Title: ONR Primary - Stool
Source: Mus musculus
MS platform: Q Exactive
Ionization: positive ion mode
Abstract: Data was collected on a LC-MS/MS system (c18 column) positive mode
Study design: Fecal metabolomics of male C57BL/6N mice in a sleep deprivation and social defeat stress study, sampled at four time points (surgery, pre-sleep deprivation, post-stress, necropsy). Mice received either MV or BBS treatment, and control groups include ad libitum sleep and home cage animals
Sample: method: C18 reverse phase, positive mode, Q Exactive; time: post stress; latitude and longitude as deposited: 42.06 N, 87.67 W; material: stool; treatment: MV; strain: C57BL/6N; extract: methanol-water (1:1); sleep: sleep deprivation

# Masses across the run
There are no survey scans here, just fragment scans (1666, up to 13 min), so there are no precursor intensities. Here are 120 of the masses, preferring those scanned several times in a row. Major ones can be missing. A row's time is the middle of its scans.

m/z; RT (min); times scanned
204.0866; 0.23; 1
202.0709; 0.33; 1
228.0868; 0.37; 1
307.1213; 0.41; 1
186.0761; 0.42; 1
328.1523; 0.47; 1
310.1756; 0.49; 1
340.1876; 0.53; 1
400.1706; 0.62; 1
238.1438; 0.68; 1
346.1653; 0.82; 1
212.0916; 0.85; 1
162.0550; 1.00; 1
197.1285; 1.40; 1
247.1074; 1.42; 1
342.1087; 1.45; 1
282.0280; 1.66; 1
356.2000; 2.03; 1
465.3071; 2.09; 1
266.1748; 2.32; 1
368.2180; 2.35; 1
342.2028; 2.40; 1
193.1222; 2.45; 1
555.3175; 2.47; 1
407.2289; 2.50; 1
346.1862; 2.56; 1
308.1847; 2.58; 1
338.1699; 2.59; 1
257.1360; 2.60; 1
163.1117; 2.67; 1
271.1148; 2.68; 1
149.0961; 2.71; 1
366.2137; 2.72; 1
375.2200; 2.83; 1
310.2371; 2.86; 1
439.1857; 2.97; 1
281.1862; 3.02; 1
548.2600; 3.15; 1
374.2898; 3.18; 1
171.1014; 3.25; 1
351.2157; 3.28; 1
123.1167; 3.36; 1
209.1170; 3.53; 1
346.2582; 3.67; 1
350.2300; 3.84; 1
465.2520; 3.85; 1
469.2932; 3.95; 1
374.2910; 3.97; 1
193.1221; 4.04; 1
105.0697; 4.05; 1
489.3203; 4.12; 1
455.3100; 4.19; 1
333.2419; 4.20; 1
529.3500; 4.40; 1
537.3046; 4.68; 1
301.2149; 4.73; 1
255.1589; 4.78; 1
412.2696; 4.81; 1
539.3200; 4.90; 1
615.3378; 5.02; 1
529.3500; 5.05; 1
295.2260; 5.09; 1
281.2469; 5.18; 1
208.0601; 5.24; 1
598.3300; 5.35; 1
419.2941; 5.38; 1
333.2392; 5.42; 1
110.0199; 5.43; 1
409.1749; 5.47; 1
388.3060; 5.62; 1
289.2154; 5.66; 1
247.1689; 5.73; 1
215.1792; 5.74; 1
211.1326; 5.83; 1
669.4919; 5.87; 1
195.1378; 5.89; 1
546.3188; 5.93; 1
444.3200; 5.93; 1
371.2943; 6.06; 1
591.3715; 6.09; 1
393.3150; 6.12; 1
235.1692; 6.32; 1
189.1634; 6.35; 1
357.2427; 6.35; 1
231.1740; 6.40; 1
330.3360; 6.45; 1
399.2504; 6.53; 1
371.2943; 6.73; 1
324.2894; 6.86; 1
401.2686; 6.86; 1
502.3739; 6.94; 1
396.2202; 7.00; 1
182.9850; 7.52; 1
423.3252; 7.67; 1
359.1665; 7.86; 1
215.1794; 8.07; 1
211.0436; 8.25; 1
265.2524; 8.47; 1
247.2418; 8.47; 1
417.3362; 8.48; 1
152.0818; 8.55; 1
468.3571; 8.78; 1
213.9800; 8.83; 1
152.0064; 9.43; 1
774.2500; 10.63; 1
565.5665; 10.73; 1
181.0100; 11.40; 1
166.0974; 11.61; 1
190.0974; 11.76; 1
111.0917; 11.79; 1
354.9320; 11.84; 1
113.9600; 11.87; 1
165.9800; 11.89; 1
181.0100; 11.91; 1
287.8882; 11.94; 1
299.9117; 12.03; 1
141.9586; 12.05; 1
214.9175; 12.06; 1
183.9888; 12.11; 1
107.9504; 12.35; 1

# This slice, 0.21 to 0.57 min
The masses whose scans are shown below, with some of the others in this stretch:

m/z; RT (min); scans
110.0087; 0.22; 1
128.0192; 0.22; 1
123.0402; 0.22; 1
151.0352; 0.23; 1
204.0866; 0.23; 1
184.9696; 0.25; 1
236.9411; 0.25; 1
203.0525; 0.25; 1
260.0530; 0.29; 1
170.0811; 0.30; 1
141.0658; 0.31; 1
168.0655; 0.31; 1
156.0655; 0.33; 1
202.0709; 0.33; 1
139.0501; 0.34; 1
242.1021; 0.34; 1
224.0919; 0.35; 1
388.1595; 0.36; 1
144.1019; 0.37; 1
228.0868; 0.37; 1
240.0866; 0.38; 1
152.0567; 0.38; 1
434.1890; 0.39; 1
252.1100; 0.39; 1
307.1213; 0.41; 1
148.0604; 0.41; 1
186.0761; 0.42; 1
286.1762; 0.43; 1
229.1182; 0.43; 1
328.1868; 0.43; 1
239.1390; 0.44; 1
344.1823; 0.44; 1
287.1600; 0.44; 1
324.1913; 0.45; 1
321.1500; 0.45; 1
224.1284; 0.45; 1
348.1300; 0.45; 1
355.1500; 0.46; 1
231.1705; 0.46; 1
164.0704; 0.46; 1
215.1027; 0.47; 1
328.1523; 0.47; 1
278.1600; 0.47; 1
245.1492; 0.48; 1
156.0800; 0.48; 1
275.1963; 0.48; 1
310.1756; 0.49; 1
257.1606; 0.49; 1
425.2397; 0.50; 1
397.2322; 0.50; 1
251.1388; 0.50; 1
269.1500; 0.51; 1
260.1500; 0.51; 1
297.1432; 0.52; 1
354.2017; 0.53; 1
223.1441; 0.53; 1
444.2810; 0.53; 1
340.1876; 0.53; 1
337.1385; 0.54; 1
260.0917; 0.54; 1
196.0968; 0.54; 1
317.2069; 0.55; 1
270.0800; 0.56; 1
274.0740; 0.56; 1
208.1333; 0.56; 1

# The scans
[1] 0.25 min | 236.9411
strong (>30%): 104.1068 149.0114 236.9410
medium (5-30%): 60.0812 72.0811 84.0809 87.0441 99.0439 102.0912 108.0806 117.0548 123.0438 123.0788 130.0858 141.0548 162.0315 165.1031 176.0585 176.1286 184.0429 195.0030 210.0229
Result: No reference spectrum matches. Formula: undetermined.

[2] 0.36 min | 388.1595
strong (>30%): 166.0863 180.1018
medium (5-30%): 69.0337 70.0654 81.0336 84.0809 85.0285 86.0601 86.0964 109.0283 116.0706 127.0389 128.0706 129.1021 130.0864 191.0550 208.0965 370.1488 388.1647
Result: The ion is C17H26NO9+. Confidence 0.91.
Peak formulas, by exact mass:
- m/z 69.0337 C4H5O+
- m/z 70.0654 C4H8N+
- m/z 81.0336 C5H5O+
- m/z 84.0809 C5H10N+
- m/z 85.0285 C4H5O2+
- m/z 86.0601 C4H8NO+
- m/z 86.0964 C5H12N+
- m/z 109.0283 C6H5O2+
- m/z 116.0706 C5H10NO2+
- m/z 127.0389 C6H7O3+
- m/z 128.0706 C6H10NO2+
- m/z 130.0864 C6H12NO2+
- m/z 166.0863 C9H12NO2+
- m/z 180.1018 C10H14NO2+
- m/z 191.0550 C7H11O6+
- m/z 208.0965 C11H14NO3+
- m/z 370.1488 C17H24NO8+ loss of H2O
- m/z 388.1647 C17H26NO9+ precursor

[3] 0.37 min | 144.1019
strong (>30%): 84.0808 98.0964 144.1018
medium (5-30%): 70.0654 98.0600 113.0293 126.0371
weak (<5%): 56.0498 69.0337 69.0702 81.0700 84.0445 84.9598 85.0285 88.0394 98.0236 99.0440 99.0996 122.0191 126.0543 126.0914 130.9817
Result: The ion is C7H14NO2+. Confidence 0.99.
Peak formulas, by exact mass:
- m/z 69.0702 C5H9+ loss of C2H5NO2
- m/z 70.0654 C4H8N+ loss of C3H6O2
- m/z 84.0445 C4H6NO+ loss of C3H8O
- m/z 84.0808 C5H10N+ loss of C2H4O2
- m/z 85.0285 C4H5O2+ loss of C3H9N
- m/z 98.0600 C5H8NO+ loss of C2H6O
- m/z 98.0964 C6H12N+ loss of CH2O2
- m/z 144.1018 C7H14NO2+ precursor

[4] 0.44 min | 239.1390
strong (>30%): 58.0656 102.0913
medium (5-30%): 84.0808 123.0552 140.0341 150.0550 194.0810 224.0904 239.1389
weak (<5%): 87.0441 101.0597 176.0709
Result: Ion C12H19N2O3+, likely [M+H]+ of C12H18N2O3; structure open. Confidence 0.71.
Peak formulas, by exact mass:
- m/z 58.0656 C3H8N+
- m/z 84.0808 C5H10N+
- m/z 102.0913 C5H12NO+
- m/z 123.0552 C6H7N2O+
- m/z 140.0341 C6H6NO3+ loss of C6H13N
- m/z 150.0550 C8H8NO2+ loss of C4H11NO
- m/z 194.0810 C10H12NO3+ loss of C2H7N
- m/z 239.1389 C12H19N2O3+ precursor

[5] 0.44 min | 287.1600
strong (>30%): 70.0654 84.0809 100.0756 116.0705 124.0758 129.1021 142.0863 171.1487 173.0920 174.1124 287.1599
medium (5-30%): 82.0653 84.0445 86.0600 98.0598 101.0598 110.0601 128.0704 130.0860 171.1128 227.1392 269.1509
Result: Ion C13H23N2O5+, likely [M+H]+ of C13H22N2O5; structure open. Confidence 0.79. Likely class: Carboxylic acids and derivatives.
Peak formulas, by exact mass:
- m/z 70.0654 C4H8N+
- m/z 82.0653 C5H8N+
- m/z 84.0445 C4H6NO+
- m/z 84.0809 C5H10N+
- m/z 86.0600 C4H8NO+
- m/z 98.0598 C5H8NO+
- m/z 100.0756 C5H10NO+
- m/z 101.0598 C5H9O2+
- m/z 110.0601 C6H8NO+
- m/z 116.0705 C5H10NO2+
- m/z 124.0758 C7H10NO+
- m/z 128.0704 C6H10NO2+
- m/z 129.1021 C6H13N2O+
- m/z 130.0860 C6H12NO2+
- m/z 142.0863 C7H12NO2+
- m/z 171.1128 C8H15N2O2+
- m/z 171.1487 C9H19N2O+
- m/z 173.0920 C7H13N2O3+
- m/z 174.1124 C8H16NO3+
- m/z 227.1392 C11H19N2O3+ loss of C2H4O2
- m/z 287.1599 C13H23N2O5+ precursor

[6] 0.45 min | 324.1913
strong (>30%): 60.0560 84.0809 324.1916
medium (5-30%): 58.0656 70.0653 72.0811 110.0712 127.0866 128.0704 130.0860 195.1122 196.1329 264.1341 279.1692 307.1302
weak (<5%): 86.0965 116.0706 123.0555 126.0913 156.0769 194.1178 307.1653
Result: Ion formula probably C16H26N3O4+. Confidence 0.78.
Peak formulas, by exact mass:
- m/z 58.0656 C3H8N+
- m/z 70.0653 C4H8N+
- m/z 72.0811 C4H10N+
- m/z 84.0809 C5H10N+
- m/z 86.0965 C5H12N+
- m/z 110.0712 C5H8N3+
- m/z 116.0706 C5H10NO2+
- m/z 123.0555 C6H7N2O+
- m/z 126.0913 C7H12NO+
- m/z 127.0866 C6H11N2O+
- m/z 128.0704 C6H10NO2+
- m/z 130.0860 C6H12NO2+
- m/z 156.0769 C6H10N3O2+
- m/z 194.1178 C11H16NO2+
- m/z 195.1122 C10H15N2O2+
- m/z 196.1329 C11H18NO2+
- m/z 264.1341 C13H18N3O3+ loss of C3H8O
- m/z 279.1692 C15H23N2O3+ loss of CH3NO
- m/z 307.1653 C16H23N2O4+ loss of NH3
- m/z 324.1916 C16H26N3O4+ precursor

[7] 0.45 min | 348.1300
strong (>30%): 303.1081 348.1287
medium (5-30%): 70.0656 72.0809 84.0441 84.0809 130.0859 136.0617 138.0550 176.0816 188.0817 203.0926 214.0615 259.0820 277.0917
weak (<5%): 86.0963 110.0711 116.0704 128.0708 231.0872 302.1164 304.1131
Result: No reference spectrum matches. Tentative formulas, best first: C15H18N5O5+ 0.44. Losses from the precursor: CH3NO to 303.1081. By mass alone: 138.0550 C7H8NO2+, 136.0617 C5H6N5+, 128.0708 C6H10NO2+, 116.0704 C5H10NO2+, 110.0711 C5H8N3+, 86.0963 C5H12N+, 84.0809 C5H10N+, 84.0441 C4H6NO+, 72.0809 C4H10N+, 70.0656 C4H8N+.

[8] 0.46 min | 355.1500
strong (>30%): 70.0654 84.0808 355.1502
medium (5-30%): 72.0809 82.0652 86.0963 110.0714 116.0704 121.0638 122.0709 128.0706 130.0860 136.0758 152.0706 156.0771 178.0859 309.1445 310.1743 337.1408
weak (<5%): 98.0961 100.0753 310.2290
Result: Ion formula probably C16H23N2O7+. This ion alone may not settle the call. Confidence 0.70.
Peak formulas, by exact mass:
- m/z 70.0654 C4H8N+
- m/z 72.0809 C4H10N+
- m/z 82.0652 C5H8N+
- m/z 84.0808 C5H10N+
- m/z 86.0963 C5H12N+
- m/z 98.0961 C6H12N+
- m/z 100.0753 C5H10NO+
- m/z 116.0704 C5H10NO2+
- m/z 121.0638 C8H9O+
- m/z 128.0706 C6H10NO2+
- m/z 130.0860 C6H12NO2+
- m/z 136.0758 C8H10NO+
- m/z 152.0706 C8H10NO2+
- m/z 178.0859 C10H12NO2+
- m/z 309.1445 C15H21N2O5+ loss of CH2O2
- m/z 337.1408 C16H21N2O6+ loss of H2O
- m/z 355.1502 C16H23N2O7+ precursor

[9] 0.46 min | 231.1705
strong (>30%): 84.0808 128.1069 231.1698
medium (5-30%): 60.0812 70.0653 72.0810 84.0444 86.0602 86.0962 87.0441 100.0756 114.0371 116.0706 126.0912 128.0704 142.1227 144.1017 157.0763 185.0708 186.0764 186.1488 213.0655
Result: The ion is C11H23N2O3+. Confidence 0.97.
Possible structures for C11H22N2O3 [M+H]+ (probability):
- 4-(7-aminoheptanoylamino)butanoic acid, NCCCCCCC(=O)NCCCC(=O)O 0.10
- other 0.90
Peak formulas, by exact mass:
- m/z 60.0812 C3H10N+
- m/z 70.0653 C4H8N+
- m/z 72.0810 C4H10N+
- m/z 84.0444 C4H6NO+
- m/z 84.0808 C5H10N+
- m/z 86.0602 C4H8NO+
- m/z 86.0962 C5H12N+
- m/z 87.0441 C4H7O2+
- m/z 100.0756 C5H10NO+
- m/z 116.0706 C5H10NO2+
- m/z 126.0912 C7H12NO+
- m/z 128.0704 C6H10NO2+
- m/z 128.1069 C7H14NO+
- m/z 142.1227 C8H16NO+ loss of C3H7NO2
- m/z 144.1017 C7H14NO2+ loss of C4H9NO
- m/z 186.1488 C10H20NO2+ loss of CH3NO
- m/z 231.1698 C11H23N2O3+ precursor

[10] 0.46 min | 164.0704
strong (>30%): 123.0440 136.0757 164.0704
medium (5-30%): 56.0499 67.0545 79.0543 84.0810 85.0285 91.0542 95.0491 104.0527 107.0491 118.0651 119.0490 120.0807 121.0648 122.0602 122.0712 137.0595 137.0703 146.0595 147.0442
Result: The ion is C9H10NO2+. Confidence 1.00.
Peak formulas, by exact mass:
- m/z 56.0499 C3H6N+
- m/z 67.0545 C5H7+ loss of C4H3NO2
- m/z 79.0543 C6H7+ loss of C3H3NO2
- m/z 85.0285 C4H5O2+ loss of C5H5N
- m/z 91.0542 C7H7+ loss of C2H3NO2
- m/z 95.0491 C6H7O+ loss of C3H3NO
- m/z 107.0491 C7H7O+ loss of C2H3NO
- m/z 118.0651 C8H8N+ loss of CH2O2
- m/z 119.0490 C8H7O+ loss of CH3NO
- m/z 120.0807 C8H10N+ loss of CO2
- m/z 121.0648 C8H9O+ loss of HNCO
- m/z 122.0602 C7H8NO+ loss of C2H2O
- m/z 123.0440 C7H7O2+ loss of C2H3N
- m/z 136.0757 C8H10NO+ loss of CO
- m/z 137.0595 C8H9O2+ loss of HCN
- m/z 146.0595 C9H8NO+ loss of H2O
- m/z 147.0442 C9H7O2+ loss of NH3
- m/z 164.0704 C9H10NO2+ precursor

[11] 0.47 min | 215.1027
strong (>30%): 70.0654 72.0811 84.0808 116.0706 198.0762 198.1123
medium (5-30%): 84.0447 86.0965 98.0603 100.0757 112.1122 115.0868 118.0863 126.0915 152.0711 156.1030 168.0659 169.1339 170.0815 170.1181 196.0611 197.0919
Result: Ion C9H15N2O4+, likely [M+H]+ of C9H14N2O4; structure open. Confidence 0.91. Likely class: Carboxylic acids and derivatives.
Possible structures for C9H14N2O4 [M+H]+ (probability):
- NC(=O)CCC(=O)N1CCCC1C(=O)O (in silico) 0.16
- other 0.84
Peak formulas, by exact mass:
- m/z 70.0654 C4H8N+
- m/z 72.0811 C4H10N+
- m/z 84.0447 C4H6NO+
- m/z 84.0808 C5H10N+
- m/z 86.0965 C5H12N+
- m/z 98.0603 C5H8NO+
- m/z 100.0757 C5H10NO+
- m/z 112.1122 C7H14N+
- m/z 115.0868 C5H11N2O+
- m/z 116.0706 C5H10NO2+ loss of C4H5NO2
- m/z 118.0863 C5H12NO2+ loss of C4H3NO2
- m/z 126.0915 C7H12NO+ loss of C2H3NO3
- m/z 152.0711 C8H10NO2+ loss of CH5NO2
- m/z 168.0659 C8H10NO3+ loss of CH5NO
- m/z 170.0815 C8H12NO3+ loss of CH3NO
- m/z 197.0919 C9H13N2O3+ loss of H2O
- m/z 198.0762 C9H12NO4+ loss of NH3

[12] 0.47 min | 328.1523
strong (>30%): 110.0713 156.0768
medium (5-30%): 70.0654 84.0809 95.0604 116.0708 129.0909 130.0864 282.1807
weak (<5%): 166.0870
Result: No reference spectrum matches. Formula: undetermined. By mass alone: 156.0768 C6H10N3O2+, 130.0864 C6H12NO2+, 129.0909 C7H13O2+, 116.0708 C5H10NO2+, 110.0713 C5H8N3+, 95.0604 C5H7N2+, 84.0809 C5H10N+, 70.0654 C4H8N+.

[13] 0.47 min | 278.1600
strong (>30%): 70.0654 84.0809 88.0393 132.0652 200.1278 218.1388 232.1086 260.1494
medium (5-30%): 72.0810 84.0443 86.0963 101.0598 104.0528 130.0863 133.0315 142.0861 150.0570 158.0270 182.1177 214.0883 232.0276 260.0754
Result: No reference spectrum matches. Formula: undetermined. Losses from the precursor: H2O to 260.1494, C2H4O2 to 218.1388. By mass alone: 142.0861 C7H12NO2+, 132.0652 C5H10NO3+, 130.0863 C6H12NO2+, 101.0598 C5H9O2+, 88.0393 C3H6NO2+, 86.0963 C5H12N+, 84.0809 C5H10N+, 84.0443 C4H6NO+, 72.0810 C4H10N+, 70.0654 C4H8N+.

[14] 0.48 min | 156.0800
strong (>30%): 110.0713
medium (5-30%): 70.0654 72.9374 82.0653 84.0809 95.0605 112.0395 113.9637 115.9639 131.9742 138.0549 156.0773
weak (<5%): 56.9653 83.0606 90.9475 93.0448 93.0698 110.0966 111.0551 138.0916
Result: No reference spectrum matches. Formula: undetermined. By mass alone: 82.0653 C5H8N+.

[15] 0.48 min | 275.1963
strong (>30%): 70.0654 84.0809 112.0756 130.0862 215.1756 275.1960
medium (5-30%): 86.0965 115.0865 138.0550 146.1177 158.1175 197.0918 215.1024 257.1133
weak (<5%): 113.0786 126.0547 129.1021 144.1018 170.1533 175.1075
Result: Ion C13H27N2O4+, likely [M+H]+ of C13H26N2O4; structure open. Confidence 0.86. Likely class: Carboxylic acids and derivatives.
Peak formulas, by exact mass:
- m/z 70.0654 C4H8N+
- m/z 84.0809 C5H10N+
- m/z 86.0965 C5H12N+
- m/z 112.0756 C6H10NO+
- m/z 115.0865 C5H11N2O+
- m/z 126.0547 C6H8NO2+
- m/z 130.0862 C6H12NO2+
- m/z 138.0550 C7H8NO2+
- m/z 146.1177 C7H16NO2+
- m/z 158.1175 C8H16NO2+
- m/z 175.1075 C7H15N2O3+
- m/z 215.1756 C11H23N2O2+ loss of C2H4O2
- m/z 275.1960 C13H27N2O4+ precursor

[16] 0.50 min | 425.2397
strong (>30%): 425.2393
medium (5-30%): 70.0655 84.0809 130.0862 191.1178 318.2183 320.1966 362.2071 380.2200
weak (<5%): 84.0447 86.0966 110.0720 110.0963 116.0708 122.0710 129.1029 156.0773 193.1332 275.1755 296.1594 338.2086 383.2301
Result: Ion C20H33N4O6+, likely [M+H]+ of C20H32N4O6; structure open. Confidence 0.71. Likely class: Carboxylic acids and derivatives.
Peak formulas, by exact mass:
- m/z 70.0655 C4H8N+
- m/z 84.0447 C4H6NO+
- m/z 84.0809 C5H10N+
- m/z 86.0966 C5H12N+
- m/z 110.0720 C5H8N3+
- m/z 110.0963 C7H12N+
- m/z 116.0708 C5H10NO2+
- m/z 122.0710 C6H8N3+
- m/z 129.1029 C6H13N2O+
- m/z 130.0862 C6H12NO2+
- m/z 156.0773 C6H10N3O2+
- m/z 191.1178 C11H15N2O+
- m/z 193.1332 C11H17N2O+
- m/z 275.1755 C16H23N2O2+
- m/z 296.1594 C14H22N3O4+
- m/z 318.2183 C18H28N3O2+
- m/z 320.1966 C17H26N3O3+
- m/z 362.2071 C19H28N3O4+ loss of CH5NO2
- m/z 425.2393 C20H33N4O6+ precursor

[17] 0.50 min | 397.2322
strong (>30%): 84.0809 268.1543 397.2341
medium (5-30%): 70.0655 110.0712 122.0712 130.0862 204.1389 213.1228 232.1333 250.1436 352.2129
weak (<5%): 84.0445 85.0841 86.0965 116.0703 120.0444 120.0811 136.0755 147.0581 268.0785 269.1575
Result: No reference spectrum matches. Tentative formulas, best first: C20H33N2O6+ 0.41; C19H30N6NaO2+ 0.34. By mass alone: 130.0862 C6H12NO2+, 122.0712 C6H8N3+, 110.0712 C5H8N3+, 84.0809 C5H10N+, 70.0655 C4H8N+.

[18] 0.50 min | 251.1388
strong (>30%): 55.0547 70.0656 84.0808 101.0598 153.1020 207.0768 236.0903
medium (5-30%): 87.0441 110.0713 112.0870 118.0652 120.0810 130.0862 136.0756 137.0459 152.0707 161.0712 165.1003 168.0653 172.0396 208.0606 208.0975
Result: Ion formula probably C13H19N2O3+. This ion alone may not settle the call. Confidence 0.79.
Peak formulas, by exact mass:
- m/z 55.0547 C4H7+
- m/z 70.0656 C4H8N+
- m/z 84.0808 C5H10N+
- m/z 87.0441 C4H7O2+
- m/z 101.0598 C5H9O2+
- m/z 118.0652 C8H8N+
- m/z 120.0810 C8H10N+
- m/z 130.0862 C6H12NO2+
- m/z 136.0756 C8H10NO+
- m/z 152.0707 C8H10NO2+ loss of C5H9NO
- m/z 153.1020 C8H13N2O+ loss of C5H6O2
- m/z 161.0712 C9H9N2O+ loss of C4H10O2
- m/z 168.0653 C8H10NO3+ loss of C5H9N
- m/z 207.0768 C10H11N2O3+ loss of C3H8
- m/z 208.0975 C11H14NO3+ loss of C2H5N

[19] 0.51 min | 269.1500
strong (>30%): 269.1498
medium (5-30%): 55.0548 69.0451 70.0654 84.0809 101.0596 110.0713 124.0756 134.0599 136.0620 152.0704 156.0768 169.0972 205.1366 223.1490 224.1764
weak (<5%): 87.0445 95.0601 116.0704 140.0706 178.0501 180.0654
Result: Appears at about the same time as scan 5, and the two masses fit one molecule, C13H22N2O5, as [M+H]+ there and [M+H-H2O]+ here. So this ion is probably C13H21N2O4+.
Peak formulas, by exact mass:
- m/z 55.0548 C4H7+
- m/z 69.0451 C3H5N2+
- m/z 70.0654 C4H8N+
- m/z 84.0809 C5H10N+
- m/z 87.0445 C4H7O2+
- m/z 95.0601 C5H7N2+
- m/z 101.0596 C5H9O2+
- m/z 116.0704 C5H10NO2+
- m/z 124.0756 C7H10NO+
- m/z 134.0599 C8H8NO+
- m/z 140.0706 C7H10NO2+
- m/z 152.0704 C8H10NO2+
- m/z 169.0972 C8H13N2O2+
- m/z 180.0654 C9H10NO3+ loss of C4H11NO
- m/z 269.1498 C13H21N2O4+ precursor

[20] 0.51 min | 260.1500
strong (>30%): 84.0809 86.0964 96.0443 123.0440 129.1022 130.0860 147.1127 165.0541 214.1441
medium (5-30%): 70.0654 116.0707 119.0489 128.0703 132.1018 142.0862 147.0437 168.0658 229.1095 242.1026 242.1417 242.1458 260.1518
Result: Ion formula probably C12H22NO5+. A better scan would help confirm this. Confidence 0.67.
Peak formulas, by exact mass:
- m/z 70.0654 C4H8N+
- m/z 84.0809 C5H10N+
- m/z 86.0964 C5H12N+
- m/z 96.0443 C5H6NO+
- m/z 116.0707 C5H10NO2+
- m/z 119.0489 C8H7O+
- m/z 123.0440 C7H7O2+
- m/z 128.0703 C6H10NO2+
- m/z 130.0860 C6H12NO2+
- m/z 132.1018 C6H14NO2+
- m/z 142.0862 C7H12NO2+
- m/z 147.0437 C9H7O2+
- m/z 165.0541 C9H9O3+
- m/z 214.1441 C11H20NO3+ loss of CH2O2
- m/z 260.1518 C12H22NO5+ precursor

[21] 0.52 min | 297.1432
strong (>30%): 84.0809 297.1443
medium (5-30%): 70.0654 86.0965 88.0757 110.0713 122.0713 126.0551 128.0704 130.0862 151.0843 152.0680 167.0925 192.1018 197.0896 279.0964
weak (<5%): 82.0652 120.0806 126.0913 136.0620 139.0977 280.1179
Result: Ion C14H21N2O5+, likely [M+H]+ of C14H20N2O5; structure open. Confidence 0.86. Likely class: Carboxylic acids and derivatives. A better scan would help confirm this.
Possible structures for C14H20N2O5 [M+H]+ (probability):
- CC(=O)NC(CCCCn1cc(O)c(=O)cc1C)C(=O)O (in silico) 0.06
- CC(=O)NC(CCCCn1ccc(=O)c(O)c1C)C(=O)O (in silico) 0.04
- CC(=O)NC(CCCCNCC(=O)c1ccco1)C(=O)O (in silico) 0.03
- other 0.87
Peak formulas, by exact mass:
- m/z 70.0654 C4H8N+
- m/z 82.0652 C5H8N+
- m/z 84.0809 C5H10N+
- m/z 86.0965 C5H12N+
- m/z 88.0757 C4H10NO+
- m/z 120.0806 C8H10N+
- m/z 126.0551 C6H8NO2+
- m/z 126.0913 C7H12NO+
- m/z 128.0704 C6H10NO2+
- m/z 130.0862 C6H12NO2+
- m/z 192.1018 C11H14NO2+
- m/z 280.1179 C14H18NO5+ loss of NH3
- m/z 297.1443 C14H21N2O5+ precursor

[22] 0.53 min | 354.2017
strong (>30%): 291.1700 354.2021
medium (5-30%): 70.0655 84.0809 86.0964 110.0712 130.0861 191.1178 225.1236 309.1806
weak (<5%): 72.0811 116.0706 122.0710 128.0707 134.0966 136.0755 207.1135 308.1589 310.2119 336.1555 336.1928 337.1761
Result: Ion formula probably C17H28N3O5+. The call may need more than this one scan. Confidence 0.50.
Peak formulas, by exact mass:
- m/z 70.0655 C4H8N+
- m/z 72.0811 C4H10N+
- m/z 84.0809 C5H10N+
- m/z 86.0964 C5H12N+
- m/z 110.0712 C5H8N3+
- m/z 116.0706 C5H10NO2+
- m/z 122.0710 C6H8N3+
- m/z 128.0707 C6H10NO2+
- m/z 130.0861 C6H12NO2+
- m/z 191.1178 C11H15N2O+
- m/z 207.1135 C11H15N2O2+
- m/z 225.1236 C11H17N2O3+
- m/z 291.1700 C16H23N2O3+ loss of CH5NO2
- m/z 309.1806 C16H25N2O4+ loss of CH3NO
- m/z 310.2119 C16H28N3O3+ loss of CO2
- m/z 337.1761 C17H25N2O5+ loss of NH3
- m/z 354.2021 C17H28N3O5+ precursor

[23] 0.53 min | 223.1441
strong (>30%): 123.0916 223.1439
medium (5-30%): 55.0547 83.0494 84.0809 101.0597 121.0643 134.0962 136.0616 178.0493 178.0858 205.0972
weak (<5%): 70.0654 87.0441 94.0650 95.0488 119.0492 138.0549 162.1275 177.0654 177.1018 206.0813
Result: Ion formula probably C12H19N2O2+. Confidence 0.64.
Peak formulas, by exact mass:
- m/z 55.0547 C4H7+
- m/z 70.0654 C4H8N+
- m/z 83.0494 C5H7O+
- m/z 84.0809 C5H10N+
- m/z 87.0441 C4H7O2+
- m/z 94.0650 C6H8N+
- m/z 95.0488 C6H7O+
- m/z 101.0597 C5H9O2+
- m/z 119.0492 C8H7O+
- m/z 121.0643 C8H9O+
- m/z 123.0916 C7H11N2+
- m/z 134.0962 C9H12N+ loss of C3H7NO2
- m/z 138.0549 C7H8NO2+ loss of C5H11N
- m/z 162.1275 C11H16N+ loss of CH3NO2
- m/z 177.1018 C10H13N2O+ loss of C2H6O
- m/z 178.0858 C10H12NO2+ loss of C2H7N
- m/z 223.1439 C12H19N2O2+ precursor

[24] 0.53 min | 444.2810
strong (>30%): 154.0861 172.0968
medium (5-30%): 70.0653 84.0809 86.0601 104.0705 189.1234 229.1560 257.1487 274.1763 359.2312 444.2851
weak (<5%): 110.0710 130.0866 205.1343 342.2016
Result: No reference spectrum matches. Formula: undetermined. By mass alone: 172.0968 C8H14NO3+, 154.0861 C8H12NO2+, 104.0705 C4H10NO2+, 86.0601 C4H8NO+, 84.0809 C5H10N+, 70.0653 C4H8N+.

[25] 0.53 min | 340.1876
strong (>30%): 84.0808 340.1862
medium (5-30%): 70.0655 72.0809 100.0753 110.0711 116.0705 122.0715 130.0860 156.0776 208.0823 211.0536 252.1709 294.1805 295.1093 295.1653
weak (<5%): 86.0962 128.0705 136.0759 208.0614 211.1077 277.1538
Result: Ion formula probably C16H26N3O5+. Confidence 0.83.
Peak formulas, by exact mass:
- m/z 70.0655 C4H8N+
- m/z 72.0809 C4H10N+
- m/z 84.0808 C5H10N+
- m/z 86.0962 C5H12N+
- m/z 100.0753 C5H10NO+
- m/z 110.0711 C5H8N3+
- m/z 116.0705 C5H10NO2+
- m/z 122.0715 C6H8N3+
- m/z 128.0705 C6H10NO2+
- m/z 130.0860 C6H12NO2+
- m/z 136.0759 C8H10NO+
- m/z 156.0776 C6H10N3O2+
- m/z 211.1077 C10H15N2O3+
- m/z 252.1709 C13H22N3O2+ loss of C3H4O3
- m/z 277.1538 C15H21N2O3+ loss of CH5NO2
- m/z 294.1805 C15H24N3O3+ loss of CH2O2
- m/z 295.1653 C15H23N2O4+ loss of CH3NO
- m/z 340.1862 C16H26N3O5+ precursor

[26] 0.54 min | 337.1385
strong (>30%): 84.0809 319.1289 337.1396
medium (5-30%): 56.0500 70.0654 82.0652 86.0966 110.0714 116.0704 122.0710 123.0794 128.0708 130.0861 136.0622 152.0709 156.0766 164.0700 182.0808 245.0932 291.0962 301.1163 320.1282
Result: Ion formula probably C16H21N2O6+. The call may need more than this one scan. Confidence 0.60.
Peak formulas, by exact mass:
- m/z 56.0500 C3H6N+
- m/z 70.0654 C4H8N+
- m/z 82.0652 C5H8N+
- m/z 84.0809 C5H10N+
- m/z 86.0966 C5H12N+
- m/z 116.0704 C5H10NO2+
- m/z 128.0708 C6H10NO2+
- m/z 130.0861 C6H12NO2+
- m/z 152.0709 C8H10NO2+
- m/z 164.0700 C9H10NO2+
- m/z 182.0808 C9H12NO3+
- m/z 291.0962 C14H15N2O5+ loss of C2H6O
- m/z 319.1289 C16H19N2O5+ loss of H2O
- m/z 337.1396 C16H21N2O6+ precursor

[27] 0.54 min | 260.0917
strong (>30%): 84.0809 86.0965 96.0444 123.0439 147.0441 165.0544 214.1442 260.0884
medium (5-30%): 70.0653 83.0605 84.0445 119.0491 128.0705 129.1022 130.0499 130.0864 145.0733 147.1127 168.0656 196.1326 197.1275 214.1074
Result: Ion formula probably C14H14NO4+. Confidence 0.56.
Possible structures for C14H14NO4 [M]+ (probability):
- O=C(O)C(Cc1ccc(O)cc1)[n+]1cccc(O)c1 (in silico) 0.12
- other 0.88
Peak formulas, by exact mass:
- m/z 70.0653 C4H8N+
- m/z 84.0445 C4H6NO+
- m/z 96.0444 C5H6NO+
- m/z 119.0491 C8H7O+
- m/z 123.0439 C7H7O2+
- m/z 128.0705 C6H10NO2+
- m/z 130.0499 C5H8NO3+
- m/z 147.0441 C9H7O2+
- m/z 165.0544 C9H9O3+ loss of C5H5NO
- m/z 168.0656 C8H10NO3+ loss of C6H4O

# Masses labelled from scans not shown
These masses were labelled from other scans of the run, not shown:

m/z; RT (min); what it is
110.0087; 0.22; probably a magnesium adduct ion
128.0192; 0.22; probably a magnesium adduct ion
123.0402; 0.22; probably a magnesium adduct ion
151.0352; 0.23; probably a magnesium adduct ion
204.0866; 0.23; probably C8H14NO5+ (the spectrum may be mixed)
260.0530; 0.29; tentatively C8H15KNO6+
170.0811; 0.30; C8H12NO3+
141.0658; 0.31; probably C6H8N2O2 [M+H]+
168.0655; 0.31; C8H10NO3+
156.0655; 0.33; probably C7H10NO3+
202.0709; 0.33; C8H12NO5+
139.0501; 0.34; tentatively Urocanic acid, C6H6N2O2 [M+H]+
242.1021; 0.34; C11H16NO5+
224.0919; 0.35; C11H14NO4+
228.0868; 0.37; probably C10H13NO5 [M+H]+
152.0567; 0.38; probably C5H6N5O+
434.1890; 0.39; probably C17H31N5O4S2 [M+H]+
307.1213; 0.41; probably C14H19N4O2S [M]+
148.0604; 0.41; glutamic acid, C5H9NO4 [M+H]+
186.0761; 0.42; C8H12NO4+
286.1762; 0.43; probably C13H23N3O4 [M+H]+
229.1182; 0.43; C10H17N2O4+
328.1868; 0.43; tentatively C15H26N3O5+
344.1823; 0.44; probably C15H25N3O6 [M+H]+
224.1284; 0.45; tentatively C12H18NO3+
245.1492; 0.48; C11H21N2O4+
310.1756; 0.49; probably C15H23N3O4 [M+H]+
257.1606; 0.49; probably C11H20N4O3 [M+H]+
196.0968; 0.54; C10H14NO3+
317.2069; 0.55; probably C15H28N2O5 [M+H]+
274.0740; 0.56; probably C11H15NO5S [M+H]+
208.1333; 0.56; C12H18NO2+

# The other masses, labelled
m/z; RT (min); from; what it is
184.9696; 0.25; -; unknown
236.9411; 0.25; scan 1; unknown
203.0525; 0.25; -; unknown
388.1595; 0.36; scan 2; C17H26NO9+
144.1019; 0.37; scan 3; C7H14NO2+
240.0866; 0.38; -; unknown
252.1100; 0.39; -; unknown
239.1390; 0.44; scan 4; probably C12H18N2O3 [M+H]+
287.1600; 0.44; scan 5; probably C13H22N2O5 [M+H]+
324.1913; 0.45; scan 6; tentatively C16H26N3O4+
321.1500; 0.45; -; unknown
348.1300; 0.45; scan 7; unknown
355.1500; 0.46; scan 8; tentatively C16H23N2O7+
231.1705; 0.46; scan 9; C11H23N2O3+
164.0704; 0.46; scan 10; C9H10NO2+
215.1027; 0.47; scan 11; probably C9H14N2O4 [M+H]+
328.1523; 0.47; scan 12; unknown
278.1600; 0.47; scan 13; unknown
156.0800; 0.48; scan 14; unknown
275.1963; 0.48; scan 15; probably C13H26N2O4 [M+H]+
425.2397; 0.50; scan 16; probably C20H32N4O6 [M+H]+
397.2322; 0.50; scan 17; unknown
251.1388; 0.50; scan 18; tentatively C13H19N2O3+
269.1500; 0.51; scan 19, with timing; probably [M+H-H2O]+ of the molecule that gives 287.1600 (C13H22N2O5)
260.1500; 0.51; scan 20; tentatively C12H22NO5+
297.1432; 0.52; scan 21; probably C14H20N2O5 [M+H]+
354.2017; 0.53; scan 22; tentatively C17H28N3O5+
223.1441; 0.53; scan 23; tentatively C12H19N2O2+
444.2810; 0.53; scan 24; unknown
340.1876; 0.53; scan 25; tentatively C16H26N3O5+
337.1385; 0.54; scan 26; tentatively C16H21N2O6+
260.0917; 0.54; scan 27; tentatively C14H14NO4+
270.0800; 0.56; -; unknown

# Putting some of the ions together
- At 0.44 min, 2 masses probably come from one molecule, C13H22N2O5: 287.1600 [M+H]+ and 269.1500 [M+H-H2O]+.